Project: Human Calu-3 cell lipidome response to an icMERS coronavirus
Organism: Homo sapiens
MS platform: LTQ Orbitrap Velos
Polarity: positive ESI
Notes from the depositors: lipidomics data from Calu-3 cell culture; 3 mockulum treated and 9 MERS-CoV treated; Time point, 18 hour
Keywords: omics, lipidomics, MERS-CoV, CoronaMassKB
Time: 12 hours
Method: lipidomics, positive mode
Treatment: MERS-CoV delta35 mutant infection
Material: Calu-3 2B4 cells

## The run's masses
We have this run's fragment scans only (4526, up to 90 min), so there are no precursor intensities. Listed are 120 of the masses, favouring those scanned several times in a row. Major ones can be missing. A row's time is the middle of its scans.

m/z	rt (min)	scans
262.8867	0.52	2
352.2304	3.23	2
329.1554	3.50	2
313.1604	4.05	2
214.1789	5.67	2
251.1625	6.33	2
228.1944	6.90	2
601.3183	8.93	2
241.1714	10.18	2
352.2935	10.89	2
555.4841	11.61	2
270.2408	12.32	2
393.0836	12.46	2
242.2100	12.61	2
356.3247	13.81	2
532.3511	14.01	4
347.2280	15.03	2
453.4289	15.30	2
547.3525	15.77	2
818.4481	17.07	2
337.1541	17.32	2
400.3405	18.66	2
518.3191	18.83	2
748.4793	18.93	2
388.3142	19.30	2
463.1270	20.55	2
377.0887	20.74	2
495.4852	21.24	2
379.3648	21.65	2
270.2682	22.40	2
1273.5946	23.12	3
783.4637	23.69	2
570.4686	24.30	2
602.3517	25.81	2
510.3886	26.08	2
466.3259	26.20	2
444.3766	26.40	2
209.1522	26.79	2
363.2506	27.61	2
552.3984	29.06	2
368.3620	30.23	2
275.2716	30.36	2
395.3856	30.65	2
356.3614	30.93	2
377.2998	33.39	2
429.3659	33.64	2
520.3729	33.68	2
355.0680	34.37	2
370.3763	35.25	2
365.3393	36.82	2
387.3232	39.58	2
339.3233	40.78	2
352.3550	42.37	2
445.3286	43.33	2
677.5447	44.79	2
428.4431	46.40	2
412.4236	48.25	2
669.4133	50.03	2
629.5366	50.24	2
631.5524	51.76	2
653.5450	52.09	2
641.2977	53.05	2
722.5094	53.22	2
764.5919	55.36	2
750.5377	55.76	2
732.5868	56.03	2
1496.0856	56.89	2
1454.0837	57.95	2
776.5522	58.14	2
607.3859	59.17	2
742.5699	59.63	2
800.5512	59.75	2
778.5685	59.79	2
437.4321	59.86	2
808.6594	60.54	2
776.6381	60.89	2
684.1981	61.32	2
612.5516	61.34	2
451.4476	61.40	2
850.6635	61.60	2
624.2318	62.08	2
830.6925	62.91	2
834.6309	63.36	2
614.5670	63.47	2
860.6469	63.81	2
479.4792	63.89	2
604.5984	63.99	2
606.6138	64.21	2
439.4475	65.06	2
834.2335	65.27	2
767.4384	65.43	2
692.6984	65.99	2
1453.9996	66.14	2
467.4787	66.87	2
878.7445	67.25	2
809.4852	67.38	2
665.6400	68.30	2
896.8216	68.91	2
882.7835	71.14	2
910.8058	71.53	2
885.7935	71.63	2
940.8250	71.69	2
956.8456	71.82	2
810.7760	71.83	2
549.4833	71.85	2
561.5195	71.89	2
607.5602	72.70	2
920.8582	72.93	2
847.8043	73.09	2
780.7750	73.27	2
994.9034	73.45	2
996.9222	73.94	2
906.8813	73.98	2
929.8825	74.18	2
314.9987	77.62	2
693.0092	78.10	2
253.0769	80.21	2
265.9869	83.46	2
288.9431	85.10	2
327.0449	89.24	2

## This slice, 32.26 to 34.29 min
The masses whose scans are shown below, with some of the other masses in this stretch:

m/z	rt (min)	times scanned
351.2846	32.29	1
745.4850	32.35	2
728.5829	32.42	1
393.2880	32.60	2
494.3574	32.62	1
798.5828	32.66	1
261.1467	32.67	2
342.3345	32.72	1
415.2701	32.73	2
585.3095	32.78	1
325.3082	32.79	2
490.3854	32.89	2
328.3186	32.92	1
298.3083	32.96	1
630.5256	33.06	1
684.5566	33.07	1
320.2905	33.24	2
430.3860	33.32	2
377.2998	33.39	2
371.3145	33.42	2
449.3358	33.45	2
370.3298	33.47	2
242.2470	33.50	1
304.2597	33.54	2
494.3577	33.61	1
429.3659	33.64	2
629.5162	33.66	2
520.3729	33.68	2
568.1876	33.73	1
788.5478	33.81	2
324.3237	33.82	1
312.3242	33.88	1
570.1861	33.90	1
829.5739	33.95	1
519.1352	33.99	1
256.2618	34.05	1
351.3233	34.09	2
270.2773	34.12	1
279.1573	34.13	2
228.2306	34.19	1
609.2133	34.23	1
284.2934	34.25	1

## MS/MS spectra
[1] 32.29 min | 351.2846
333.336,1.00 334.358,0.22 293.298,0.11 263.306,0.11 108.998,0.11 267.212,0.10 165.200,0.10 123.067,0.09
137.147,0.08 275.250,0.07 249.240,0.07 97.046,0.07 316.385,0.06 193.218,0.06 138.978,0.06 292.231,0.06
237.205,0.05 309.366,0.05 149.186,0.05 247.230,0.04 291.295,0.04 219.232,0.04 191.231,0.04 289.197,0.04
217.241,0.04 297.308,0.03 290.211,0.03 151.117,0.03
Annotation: Ion formula probably C20H40NaO3+. Another ion of the same compound would help confirm this.

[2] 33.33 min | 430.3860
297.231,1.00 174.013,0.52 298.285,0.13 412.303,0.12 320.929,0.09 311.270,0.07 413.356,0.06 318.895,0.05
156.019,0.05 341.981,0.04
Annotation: Ion formula C25H52NO4+; adduct and structure open. A better scan would help confirm this. Much of the strong signal is not assigned to this ion.

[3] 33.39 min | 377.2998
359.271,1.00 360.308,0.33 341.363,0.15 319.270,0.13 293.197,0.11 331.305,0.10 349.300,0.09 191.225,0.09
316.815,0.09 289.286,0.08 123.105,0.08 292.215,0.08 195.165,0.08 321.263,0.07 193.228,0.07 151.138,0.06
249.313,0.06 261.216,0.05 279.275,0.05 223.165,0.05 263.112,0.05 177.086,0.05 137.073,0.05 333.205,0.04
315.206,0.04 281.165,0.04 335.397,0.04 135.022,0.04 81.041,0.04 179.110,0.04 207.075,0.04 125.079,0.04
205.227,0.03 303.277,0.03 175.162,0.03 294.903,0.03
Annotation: Ion formula probably C20H37N6O+. A better scan would help confirm this.

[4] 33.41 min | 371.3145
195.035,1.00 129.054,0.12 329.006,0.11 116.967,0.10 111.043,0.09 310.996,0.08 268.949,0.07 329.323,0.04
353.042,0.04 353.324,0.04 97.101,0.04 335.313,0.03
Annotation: Ion formula probably C22H43O4+. A better scan would help confirm this. Much of the strong signal is not assigned to this ion.

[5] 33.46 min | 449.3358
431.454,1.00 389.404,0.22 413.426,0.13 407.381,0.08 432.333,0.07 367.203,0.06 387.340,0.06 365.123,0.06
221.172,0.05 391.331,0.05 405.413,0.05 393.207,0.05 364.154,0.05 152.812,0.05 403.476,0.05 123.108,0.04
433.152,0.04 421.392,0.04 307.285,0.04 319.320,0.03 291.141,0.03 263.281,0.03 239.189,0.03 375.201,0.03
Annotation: Ion formula probably C26H45N2O4+. A better scan would help confirm this. Much of the strong signal is not assigned to this ion.

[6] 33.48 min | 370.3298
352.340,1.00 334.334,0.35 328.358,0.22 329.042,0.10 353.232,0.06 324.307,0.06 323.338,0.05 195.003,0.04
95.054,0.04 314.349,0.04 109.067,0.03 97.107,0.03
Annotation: Ion formula C22H44NO3+; adduct and structure open. A better scan would help confirm this. Much of the strong signal is not assigned to this ion.

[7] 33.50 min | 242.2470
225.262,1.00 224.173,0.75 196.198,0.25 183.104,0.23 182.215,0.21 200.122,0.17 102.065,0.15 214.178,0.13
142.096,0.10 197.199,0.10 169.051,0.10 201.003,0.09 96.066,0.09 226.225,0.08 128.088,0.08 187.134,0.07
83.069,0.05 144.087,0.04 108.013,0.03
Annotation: No annotation.

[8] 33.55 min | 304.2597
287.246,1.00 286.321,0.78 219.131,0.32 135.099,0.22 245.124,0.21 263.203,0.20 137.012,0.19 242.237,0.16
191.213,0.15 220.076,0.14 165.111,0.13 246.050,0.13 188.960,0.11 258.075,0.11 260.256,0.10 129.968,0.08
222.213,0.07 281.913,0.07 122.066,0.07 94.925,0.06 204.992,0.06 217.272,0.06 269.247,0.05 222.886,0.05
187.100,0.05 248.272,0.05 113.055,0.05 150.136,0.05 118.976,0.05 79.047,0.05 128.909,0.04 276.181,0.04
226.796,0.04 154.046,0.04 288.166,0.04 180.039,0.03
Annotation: Ion formula C18H35NNaO+; adduct and structure open. Another ion of the same compound would help confirm this. Much of the strong signal is not assigned to this ion.

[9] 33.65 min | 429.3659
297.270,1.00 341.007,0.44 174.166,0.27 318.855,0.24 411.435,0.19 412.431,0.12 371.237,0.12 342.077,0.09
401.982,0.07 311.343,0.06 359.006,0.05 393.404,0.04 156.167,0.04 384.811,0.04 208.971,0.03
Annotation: Likely siloxane background ion. A better scan would help confirm this.

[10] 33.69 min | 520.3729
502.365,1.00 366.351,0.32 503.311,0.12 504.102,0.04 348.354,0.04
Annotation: Probably LPC O-19:2, C27H54NO6P, as [M+H]+. A better scan would help confirm this.
Peak assignments: m/z 502.365 C27H53NO5P+ loss of H2O

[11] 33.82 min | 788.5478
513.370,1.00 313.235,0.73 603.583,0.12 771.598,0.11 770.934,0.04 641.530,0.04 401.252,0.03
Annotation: Ion formula probably C42H78NO12+. A better scan would help confirm this.

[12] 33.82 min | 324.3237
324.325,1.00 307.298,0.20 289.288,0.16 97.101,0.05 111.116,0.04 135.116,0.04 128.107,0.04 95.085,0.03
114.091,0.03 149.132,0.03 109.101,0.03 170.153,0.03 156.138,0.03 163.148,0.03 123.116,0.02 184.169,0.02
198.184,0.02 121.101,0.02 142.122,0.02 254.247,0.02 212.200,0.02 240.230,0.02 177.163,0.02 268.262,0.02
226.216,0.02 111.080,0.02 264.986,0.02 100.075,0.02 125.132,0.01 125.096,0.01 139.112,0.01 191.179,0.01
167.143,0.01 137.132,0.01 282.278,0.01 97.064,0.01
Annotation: C21H42NO+; most likely C21H41NO as [M+H]+. No structure assigned. Class: Fatty Acyls.
Peak assignments: m/z 95.085 C7H11+; m/z 97.064 C6H9O+; m/z 97.101 C7H13+; m/z 100.075 C5H10NO+; m/z 109.101 C8H13+; m/z 111.080 C7H11O+; m/z 111.116 C8H15+; m/z 114.091 C6H12NO+; m/z 121.101 C9H13+; m/z 123.116 C9H15+; m/z 125.096 C8H13O+; m/z 125.132 C9H17+; m/z 128.107 C7H14NO+; m/z 135.116 C10H15+; m/z 137.132 C10H17+; m/z 139.112 C9H15O+; m/z 142.122 C8H16NO+; m/z 149.132 C11H17+; m/z 156.138 C9H18NO+; m/z 163.148 C12H19+; m/z 167.143 C11H19O+; m/z 170.153 C10H20NO+; m/z 177.163 C13H21+; m/z 184.169 C11H22NO+; m/z 198.184 C12H24NO+; m/z 212.200 C13H26NO+; m/z 226.216 C14H28NO+ loss of C7H14; m/z 240.230 C15H30NO+ loss of C6H12; m/z 254.247 C16H32NO+ loss of C5H10; m/z 268.262 C17H34NO+ loss of C4H8; m/z 282.278 C18H36NO+ loss of C3H6; m/z 289.288 C21H37+ loss of H2O + NH3; m/z 307.298 C21H39O+ loss of NH3; m/z 324.325 C21H42NO+ precursor

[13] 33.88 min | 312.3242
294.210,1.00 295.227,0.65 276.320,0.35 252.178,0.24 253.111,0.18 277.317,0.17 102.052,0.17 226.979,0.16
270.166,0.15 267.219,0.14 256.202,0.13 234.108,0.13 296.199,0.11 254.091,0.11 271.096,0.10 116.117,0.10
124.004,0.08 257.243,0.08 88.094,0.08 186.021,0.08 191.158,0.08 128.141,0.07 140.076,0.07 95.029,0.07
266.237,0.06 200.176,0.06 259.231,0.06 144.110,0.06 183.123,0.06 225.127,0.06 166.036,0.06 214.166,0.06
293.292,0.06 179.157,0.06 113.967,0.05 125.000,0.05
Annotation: Ion formula C20H42NO+; adduct and structure open. A better scan would help confirm this.

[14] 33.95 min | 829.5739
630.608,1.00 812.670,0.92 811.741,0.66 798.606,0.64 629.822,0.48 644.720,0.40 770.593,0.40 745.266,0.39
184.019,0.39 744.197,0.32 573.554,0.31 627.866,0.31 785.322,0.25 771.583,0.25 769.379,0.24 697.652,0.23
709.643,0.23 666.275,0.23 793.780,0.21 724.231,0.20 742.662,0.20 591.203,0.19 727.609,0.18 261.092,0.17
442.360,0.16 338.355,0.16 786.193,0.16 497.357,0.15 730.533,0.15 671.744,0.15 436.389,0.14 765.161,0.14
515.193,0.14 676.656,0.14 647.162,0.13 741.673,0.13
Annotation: Ion formula probably C44H81N2O12+. Another ion of the same compound would help confirm this. Much of the strong signal is not assigned to this ion.

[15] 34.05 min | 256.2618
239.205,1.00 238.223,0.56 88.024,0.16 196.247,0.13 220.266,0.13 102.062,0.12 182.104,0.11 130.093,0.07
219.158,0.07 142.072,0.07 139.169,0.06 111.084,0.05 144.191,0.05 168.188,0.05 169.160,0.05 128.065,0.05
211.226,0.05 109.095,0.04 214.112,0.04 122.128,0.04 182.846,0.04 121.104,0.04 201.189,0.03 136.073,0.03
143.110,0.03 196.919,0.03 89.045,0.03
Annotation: Ion formula probably C16H34NO+. Much of the strong signal is not assigned to this ion.

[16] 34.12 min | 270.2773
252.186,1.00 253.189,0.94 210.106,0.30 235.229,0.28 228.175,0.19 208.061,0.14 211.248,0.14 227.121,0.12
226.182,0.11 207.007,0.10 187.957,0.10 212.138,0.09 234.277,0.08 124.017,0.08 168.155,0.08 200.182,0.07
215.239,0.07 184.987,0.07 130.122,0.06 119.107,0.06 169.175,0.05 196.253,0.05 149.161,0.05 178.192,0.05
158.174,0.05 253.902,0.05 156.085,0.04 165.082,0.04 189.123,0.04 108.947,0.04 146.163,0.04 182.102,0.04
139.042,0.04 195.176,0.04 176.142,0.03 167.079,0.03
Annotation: Ion formula probably C17H36NO+. A better scan would help confirm this. Much of the strong signal is not assigned to this ion.

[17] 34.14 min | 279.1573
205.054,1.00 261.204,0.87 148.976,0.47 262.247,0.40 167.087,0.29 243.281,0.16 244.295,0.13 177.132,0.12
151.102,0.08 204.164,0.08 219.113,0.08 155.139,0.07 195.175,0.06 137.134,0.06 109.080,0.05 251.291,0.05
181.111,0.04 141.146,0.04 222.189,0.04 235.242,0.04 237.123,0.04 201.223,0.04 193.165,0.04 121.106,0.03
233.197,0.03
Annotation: Ion formula C16H23O4+; adduct and structure open. A better scan would help confirm this. Much of the strong signal is not assigned to this ion.

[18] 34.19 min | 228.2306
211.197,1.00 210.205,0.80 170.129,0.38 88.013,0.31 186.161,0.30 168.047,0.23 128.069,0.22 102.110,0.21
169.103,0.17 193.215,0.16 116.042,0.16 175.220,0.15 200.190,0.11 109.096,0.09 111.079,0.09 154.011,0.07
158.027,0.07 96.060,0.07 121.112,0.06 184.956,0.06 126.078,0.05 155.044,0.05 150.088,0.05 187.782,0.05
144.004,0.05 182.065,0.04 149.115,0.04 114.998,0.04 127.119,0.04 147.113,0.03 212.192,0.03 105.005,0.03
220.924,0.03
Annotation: Ion formula probably C14H30NO+. A better scan would help confirm this. Much of the strong signal is not assigned to this ion.

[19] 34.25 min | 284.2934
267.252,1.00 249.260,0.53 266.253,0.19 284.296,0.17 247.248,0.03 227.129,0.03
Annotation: Ion formula probably C18H38NO+. A better scan would help confirm this. Much of the strong signal is not assigned to this ion.

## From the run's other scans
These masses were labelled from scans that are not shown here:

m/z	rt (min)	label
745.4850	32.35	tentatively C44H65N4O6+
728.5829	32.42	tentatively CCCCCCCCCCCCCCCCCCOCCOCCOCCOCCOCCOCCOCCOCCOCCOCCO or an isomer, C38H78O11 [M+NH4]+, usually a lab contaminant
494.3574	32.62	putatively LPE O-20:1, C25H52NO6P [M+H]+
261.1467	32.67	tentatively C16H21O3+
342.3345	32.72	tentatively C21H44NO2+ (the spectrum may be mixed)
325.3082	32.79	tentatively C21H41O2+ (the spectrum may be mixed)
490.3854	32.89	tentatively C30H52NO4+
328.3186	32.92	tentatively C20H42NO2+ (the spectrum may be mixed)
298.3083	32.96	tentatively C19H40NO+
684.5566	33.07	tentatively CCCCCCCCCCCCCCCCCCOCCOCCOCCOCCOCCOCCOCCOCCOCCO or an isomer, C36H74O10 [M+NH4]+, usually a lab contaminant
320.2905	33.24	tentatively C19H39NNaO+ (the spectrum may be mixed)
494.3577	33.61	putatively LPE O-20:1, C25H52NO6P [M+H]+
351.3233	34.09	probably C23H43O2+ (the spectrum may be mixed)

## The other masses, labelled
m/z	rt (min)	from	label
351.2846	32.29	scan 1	tentatively C20H40NaO3+
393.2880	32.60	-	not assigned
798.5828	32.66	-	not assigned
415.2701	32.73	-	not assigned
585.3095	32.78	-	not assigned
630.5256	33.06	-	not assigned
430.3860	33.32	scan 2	probably C25H52NO4+ (the spectrum may be mixed)
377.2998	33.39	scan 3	tentatively C20H37N6O+
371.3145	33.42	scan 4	tentatively C22H43O4+ (the spectrum may be mixed)
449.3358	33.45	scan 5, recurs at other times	tentatively C26H45N2O4+ (the spectrum may be mixed) (perhaps background, or a peak's tail)
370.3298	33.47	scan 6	probably C22H44NO3+ (the spectrum may be mixed)
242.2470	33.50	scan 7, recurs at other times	not assigned (perhaps background, or a peak's tail)
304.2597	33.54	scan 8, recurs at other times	probably C18H35NNaO+ (the spectrum may be mixed) (perhaps background, or a peak's tail)
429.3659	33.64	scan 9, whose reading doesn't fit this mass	not assigned
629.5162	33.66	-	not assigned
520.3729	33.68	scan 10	likely LPC O-19:2, C27H54NO6P [M+H]+
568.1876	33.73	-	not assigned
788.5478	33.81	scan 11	tentatively C42H78NO12+
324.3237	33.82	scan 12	probably C21H41NO [M+H]+
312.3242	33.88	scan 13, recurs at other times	probably C20H42NO+ (perhaps background, or a peak's tail)
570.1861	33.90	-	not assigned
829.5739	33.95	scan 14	tentatively C44H81N2O12+ (the spectrum may be mixed)
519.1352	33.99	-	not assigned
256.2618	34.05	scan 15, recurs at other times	tentatively C16H34NO+ (the spectrum may be mixed) (perhaps background, or a peak's tail)
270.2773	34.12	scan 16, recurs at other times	tentatively C17H36NO+ (the spectrum may be mixed) (perhaps background, or a peak's tail)
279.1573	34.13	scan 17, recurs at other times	probably C16H23O4+ (the spectrum may be mixed) (perhaps background, or a peak's tail)
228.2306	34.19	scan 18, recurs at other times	tentatively C14H30NO+ (the spectrum may be mixed) (perhaps background, or a peak's tail)
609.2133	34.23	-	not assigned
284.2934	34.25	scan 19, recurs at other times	tentatively C18H38NO+ (the spectrum may be mixed) (perhaps background, or a peak's tail)